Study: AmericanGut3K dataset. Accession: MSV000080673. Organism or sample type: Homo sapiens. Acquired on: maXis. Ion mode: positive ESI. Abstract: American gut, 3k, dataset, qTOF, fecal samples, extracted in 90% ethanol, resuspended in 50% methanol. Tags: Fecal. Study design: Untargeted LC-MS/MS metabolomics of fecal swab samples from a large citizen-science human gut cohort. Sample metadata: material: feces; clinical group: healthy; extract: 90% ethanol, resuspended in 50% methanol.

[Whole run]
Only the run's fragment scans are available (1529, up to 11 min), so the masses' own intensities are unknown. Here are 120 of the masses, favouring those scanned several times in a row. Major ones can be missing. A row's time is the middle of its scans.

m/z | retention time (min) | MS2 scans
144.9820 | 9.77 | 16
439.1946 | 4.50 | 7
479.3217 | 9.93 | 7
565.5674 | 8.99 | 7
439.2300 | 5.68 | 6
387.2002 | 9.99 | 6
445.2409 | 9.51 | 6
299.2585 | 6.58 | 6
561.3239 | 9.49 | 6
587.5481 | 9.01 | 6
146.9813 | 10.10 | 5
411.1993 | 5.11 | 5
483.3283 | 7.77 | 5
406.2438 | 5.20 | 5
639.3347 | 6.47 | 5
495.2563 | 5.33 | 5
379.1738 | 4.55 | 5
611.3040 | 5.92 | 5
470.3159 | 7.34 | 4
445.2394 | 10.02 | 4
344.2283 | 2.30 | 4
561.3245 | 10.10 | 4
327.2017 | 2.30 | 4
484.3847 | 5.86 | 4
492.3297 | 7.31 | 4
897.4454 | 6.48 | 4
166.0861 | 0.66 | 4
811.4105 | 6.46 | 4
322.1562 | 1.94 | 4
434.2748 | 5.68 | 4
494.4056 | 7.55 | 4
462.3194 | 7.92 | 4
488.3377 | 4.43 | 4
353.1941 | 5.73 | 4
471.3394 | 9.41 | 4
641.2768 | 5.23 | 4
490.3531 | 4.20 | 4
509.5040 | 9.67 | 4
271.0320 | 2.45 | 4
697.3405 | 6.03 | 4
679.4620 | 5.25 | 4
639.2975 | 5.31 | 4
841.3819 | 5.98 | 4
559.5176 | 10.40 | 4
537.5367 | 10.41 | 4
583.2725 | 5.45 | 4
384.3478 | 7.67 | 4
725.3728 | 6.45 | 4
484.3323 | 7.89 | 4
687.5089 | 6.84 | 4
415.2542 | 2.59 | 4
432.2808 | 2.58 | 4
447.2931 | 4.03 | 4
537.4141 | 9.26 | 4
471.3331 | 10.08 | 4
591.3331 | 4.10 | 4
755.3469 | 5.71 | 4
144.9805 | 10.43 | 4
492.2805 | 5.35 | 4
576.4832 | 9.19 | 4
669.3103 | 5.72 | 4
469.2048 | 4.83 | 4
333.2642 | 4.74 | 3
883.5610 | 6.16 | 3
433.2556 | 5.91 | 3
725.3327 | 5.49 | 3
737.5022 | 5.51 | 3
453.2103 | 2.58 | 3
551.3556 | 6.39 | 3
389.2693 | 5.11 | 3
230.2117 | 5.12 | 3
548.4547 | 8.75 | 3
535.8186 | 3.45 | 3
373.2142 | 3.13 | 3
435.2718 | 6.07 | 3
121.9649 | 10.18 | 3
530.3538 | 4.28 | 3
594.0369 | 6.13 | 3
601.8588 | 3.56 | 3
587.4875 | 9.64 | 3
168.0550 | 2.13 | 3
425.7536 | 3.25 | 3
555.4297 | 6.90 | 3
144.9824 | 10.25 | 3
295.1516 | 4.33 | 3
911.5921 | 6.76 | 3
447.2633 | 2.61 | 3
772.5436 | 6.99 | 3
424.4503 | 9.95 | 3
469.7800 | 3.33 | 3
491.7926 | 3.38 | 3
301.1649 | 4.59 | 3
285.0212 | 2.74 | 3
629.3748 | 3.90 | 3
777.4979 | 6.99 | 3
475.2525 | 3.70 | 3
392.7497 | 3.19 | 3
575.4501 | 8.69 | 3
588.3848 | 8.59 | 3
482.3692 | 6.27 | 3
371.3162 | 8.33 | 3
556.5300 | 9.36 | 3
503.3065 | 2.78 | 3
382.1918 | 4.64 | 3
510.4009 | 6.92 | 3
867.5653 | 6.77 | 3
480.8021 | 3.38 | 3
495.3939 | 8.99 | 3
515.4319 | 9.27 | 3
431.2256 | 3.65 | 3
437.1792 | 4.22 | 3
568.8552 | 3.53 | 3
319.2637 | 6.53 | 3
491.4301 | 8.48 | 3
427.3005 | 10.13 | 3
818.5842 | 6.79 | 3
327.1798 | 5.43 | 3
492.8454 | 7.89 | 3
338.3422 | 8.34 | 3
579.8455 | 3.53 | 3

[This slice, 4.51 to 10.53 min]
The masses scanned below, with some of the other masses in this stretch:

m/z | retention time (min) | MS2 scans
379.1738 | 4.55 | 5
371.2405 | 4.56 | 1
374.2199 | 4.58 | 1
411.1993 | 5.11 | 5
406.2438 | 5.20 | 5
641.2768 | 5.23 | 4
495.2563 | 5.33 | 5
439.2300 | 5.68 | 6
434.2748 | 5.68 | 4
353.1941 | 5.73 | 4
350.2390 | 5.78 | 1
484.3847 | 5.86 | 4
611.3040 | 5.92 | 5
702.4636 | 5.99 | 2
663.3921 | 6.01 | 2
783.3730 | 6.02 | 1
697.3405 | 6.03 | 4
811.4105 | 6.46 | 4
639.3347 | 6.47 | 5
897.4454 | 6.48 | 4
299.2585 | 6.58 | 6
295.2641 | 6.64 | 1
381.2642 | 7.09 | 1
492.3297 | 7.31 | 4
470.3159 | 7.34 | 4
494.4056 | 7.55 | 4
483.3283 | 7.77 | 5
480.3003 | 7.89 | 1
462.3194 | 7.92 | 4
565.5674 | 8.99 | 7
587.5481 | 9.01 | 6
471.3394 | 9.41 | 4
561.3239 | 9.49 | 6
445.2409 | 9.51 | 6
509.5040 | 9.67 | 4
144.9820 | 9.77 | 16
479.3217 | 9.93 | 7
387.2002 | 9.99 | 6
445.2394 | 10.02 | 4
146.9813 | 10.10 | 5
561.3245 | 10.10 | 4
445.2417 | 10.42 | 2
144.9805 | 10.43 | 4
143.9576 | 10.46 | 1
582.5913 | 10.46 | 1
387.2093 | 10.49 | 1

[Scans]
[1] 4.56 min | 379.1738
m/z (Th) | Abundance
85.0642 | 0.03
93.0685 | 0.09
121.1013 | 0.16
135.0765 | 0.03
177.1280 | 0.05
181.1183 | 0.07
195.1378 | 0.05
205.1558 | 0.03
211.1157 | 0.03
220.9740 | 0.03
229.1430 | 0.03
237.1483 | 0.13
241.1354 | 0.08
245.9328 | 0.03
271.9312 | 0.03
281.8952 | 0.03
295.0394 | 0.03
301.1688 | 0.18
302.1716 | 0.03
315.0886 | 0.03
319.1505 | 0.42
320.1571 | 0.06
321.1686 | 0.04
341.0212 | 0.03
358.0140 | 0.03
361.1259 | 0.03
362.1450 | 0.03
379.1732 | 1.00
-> The ion is C20H27O7+. This scan alone may not settle the call.

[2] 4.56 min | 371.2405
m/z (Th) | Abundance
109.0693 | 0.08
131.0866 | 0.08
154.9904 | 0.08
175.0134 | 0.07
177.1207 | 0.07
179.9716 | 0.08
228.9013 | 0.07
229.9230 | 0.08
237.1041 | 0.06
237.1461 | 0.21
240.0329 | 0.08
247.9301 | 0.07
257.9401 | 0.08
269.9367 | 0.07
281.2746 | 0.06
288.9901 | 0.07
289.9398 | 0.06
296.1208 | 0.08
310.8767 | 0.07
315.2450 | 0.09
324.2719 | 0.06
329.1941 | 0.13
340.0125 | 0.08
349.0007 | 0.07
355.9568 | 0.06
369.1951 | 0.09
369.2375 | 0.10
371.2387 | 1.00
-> Tentative composition C18H36NaO6+.

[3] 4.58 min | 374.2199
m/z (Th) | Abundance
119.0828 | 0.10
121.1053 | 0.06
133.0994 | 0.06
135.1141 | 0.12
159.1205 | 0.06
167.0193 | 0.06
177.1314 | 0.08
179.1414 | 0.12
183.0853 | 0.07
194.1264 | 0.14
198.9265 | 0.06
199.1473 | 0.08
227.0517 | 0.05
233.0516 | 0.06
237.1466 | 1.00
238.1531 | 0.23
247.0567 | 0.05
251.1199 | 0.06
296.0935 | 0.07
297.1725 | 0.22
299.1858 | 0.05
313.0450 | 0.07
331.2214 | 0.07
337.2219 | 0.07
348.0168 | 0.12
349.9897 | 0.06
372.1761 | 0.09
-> Tentative composition C18H32NO7+. This scan alone may not settle the call.

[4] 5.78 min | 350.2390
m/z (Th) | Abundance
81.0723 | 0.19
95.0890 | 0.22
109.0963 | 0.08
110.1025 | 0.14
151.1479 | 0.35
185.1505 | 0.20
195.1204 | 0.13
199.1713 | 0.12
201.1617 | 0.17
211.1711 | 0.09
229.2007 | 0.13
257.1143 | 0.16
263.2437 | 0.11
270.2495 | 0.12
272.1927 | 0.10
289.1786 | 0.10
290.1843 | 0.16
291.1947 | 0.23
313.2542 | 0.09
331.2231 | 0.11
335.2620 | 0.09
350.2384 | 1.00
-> Precursor loses C6H6 to 272.1927. Small ions: 151.1479 C11H19+. No confident formula. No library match.

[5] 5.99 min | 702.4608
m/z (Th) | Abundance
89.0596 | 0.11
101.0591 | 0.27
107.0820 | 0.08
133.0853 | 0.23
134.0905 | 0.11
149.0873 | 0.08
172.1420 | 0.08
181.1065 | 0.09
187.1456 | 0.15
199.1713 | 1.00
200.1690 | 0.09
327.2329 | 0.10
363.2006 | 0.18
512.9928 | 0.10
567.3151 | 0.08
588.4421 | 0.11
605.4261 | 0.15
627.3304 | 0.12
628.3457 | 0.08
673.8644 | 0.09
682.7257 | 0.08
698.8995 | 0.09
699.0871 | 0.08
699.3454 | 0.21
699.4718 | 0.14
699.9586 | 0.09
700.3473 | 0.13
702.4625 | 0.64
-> Tentative composition C33H68NO14+. This scan alone may not settle the call. Much of the strong signal is not assigned to this ion.

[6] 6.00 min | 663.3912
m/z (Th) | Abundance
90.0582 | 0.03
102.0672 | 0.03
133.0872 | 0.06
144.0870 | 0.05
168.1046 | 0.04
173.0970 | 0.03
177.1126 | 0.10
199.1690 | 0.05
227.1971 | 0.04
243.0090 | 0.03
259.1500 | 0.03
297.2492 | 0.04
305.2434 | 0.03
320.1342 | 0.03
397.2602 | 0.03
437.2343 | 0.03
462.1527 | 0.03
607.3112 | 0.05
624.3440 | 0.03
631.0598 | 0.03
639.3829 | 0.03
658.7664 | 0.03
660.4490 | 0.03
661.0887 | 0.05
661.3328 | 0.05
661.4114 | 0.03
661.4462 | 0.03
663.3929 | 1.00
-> Tentative composition C33H59O13+. This scan alone may not settle the call.

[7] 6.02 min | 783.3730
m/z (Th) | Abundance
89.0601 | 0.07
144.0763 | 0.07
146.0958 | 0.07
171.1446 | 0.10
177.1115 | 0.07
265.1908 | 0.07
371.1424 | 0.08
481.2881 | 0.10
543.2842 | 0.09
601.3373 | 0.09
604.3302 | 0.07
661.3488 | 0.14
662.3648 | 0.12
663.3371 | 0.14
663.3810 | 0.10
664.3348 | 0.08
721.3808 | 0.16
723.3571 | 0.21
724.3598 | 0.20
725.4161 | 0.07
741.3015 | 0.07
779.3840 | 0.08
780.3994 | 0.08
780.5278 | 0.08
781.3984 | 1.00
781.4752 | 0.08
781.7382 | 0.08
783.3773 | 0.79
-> Small ions: 146.0958 C10H12N+, 89.0601 C4H9O2+. No confident formula. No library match.

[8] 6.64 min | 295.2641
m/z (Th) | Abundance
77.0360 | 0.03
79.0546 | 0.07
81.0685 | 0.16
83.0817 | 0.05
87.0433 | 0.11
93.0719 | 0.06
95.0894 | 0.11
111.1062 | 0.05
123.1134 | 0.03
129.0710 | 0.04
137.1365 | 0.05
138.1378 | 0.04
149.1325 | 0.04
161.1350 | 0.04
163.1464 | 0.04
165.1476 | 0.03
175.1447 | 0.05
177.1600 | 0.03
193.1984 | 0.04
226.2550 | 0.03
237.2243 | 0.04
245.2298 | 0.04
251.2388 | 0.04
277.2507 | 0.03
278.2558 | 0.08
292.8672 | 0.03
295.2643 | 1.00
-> Ion C19H35O2+, likely [M+H]+ of C19H34O2; structure open.

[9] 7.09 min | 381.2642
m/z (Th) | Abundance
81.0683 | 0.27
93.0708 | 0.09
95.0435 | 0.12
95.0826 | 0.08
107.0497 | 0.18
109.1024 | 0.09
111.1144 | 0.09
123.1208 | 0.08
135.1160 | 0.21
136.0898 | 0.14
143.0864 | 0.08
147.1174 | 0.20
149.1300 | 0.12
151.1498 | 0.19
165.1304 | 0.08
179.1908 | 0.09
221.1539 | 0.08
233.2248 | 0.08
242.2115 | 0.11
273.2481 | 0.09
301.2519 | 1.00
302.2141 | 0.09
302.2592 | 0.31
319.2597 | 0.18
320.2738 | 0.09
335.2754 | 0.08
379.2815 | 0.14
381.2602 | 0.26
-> Small ions: 147.1174 C11H15+, 135.1160 C10H15+, 107.0497 C7H7O+. No confident formula. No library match.

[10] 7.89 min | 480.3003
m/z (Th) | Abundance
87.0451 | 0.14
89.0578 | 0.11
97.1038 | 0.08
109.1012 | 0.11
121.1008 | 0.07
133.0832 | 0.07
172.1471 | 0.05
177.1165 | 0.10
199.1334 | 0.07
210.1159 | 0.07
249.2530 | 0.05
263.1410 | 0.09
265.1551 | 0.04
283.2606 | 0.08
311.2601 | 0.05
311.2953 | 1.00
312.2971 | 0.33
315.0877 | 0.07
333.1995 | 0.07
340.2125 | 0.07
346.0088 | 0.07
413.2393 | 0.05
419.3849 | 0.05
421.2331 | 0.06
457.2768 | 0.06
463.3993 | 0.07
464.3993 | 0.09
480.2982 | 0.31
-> Small ions: 121.1008 C9H13+, 109.1012 C8H13+. No confident formula. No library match.

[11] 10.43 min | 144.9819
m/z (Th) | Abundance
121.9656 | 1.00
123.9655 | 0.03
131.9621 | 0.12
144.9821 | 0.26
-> Reads as inorganic or metal-containing ion. (p = 0.80)

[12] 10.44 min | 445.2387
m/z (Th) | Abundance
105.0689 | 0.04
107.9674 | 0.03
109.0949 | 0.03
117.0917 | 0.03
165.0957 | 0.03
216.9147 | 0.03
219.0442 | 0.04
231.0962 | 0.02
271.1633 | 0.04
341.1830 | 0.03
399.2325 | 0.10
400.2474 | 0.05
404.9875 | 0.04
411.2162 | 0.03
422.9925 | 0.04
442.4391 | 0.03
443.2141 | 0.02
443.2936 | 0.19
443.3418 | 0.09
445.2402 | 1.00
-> Precursor loses CH2O2 to 399.2325. Small ions: 117.0917 C6H13O2+, 105.0689 C8H9+. No confident formula. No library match.

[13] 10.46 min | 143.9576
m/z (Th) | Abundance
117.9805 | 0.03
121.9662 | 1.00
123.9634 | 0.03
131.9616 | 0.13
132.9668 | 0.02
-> Reads as inorganic or metal-containing ion. (p = 0.80)

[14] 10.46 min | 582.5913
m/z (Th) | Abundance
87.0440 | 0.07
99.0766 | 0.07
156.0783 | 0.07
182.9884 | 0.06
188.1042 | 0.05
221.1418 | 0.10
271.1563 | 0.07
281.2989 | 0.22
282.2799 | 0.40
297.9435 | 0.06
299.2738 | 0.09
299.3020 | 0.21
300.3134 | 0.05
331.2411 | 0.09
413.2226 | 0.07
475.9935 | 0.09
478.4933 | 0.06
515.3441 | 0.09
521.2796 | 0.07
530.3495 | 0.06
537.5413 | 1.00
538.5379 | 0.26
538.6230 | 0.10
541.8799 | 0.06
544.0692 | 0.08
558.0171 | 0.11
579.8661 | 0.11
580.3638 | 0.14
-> Tentative composition C36H76N3O2+. This scan alone may not settle the call. Much of the strong signal is not assigned to this ion.

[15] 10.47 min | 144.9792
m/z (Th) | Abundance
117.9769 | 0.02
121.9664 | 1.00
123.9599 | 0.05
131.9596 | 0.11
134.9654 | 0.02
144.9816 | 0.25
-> Reads as inorganic or metal-containing ion. (p = 0.80)

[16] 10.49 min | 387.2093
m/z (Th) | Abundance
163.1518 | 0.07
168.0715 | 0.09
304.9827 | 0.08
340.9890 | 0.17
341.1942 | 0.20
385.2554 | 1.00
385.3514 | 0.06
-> Tentative composition C22H31N2O2S+. This scan alone may not settle the call.

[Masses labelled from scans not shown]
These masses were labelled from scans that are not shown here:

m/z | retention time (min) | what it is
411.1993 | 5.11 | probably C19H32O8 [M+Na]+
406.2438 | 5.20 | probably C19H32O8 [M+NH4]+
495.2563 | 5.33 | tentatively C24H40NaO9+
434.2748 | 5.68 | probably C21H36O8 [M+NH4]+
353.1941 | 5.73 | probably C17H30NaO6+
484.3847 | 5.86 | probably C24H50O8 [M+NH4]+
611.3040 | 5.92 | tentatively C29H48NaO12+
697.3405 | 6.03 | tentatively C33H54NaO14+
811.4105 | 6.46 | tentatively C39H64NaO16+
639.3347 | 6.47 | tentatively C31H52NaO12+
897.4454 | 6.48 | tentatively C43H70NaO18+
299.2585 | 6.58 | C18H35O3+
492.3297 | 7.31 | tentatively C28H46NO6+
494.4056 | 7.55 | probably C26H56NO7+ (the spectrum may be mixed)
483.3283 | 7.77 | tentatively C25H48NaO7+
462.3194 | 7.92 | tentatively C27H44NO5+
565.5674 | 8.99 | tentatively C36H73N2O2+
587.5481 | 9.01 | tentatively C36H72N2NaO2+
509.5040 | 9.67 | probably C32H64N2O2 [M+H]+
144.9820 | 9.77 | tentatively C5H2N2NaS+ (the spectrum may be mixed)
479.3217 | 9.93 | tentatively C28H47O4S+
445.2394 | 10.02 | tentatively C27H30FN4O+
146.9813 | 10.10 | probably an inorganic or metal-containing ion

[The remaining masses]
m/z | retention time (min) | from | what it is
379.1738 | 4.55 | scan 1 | probably C20H27O7+
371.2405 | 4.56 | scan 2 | tentatively C18H36NaO6+
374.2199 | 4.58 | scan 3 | tentatively C18H32NO7+
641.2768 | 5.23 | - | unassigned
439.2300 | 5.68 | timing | probably [M+Na]+ of the molecule that gives 434.2748 (C21H36O8)
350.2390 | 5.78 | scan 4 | unassigned
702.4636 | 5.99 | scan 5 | tentatively C33H68NO14+ (the spectrum may be mixed)
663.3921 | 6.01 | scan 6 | tentatively C33H59O13+
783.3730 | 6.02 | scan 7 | unassigned
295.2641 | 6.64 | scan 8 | probably C19H34O2 [M+H]+
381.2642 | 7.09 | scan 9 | unassigned
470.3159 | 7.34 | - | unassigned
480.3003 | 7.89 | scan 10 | unassigned
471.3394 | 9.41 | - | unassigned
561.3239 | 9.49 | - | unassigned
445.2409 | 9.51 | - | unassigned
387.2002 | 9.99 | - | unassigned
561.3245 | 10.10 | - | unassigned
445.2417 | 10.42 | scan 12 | unassigned
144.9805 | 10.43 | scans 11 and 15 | probably an inorganic or metal-containing ion
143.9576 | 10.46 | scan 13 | probably an inorganic or metal-containing ion
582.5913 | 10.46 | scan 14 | tentatively C36H76N3O2+ (the spectrum may be mixed)
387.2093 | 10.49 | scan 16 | tentatively C22H31N2O2S+

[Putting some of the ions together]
- At 5.68 min, 2 masses probably come from one molecule, C21H36O8: 434.2748 [M+NH4]+ and 439.2300 [M+Na]+.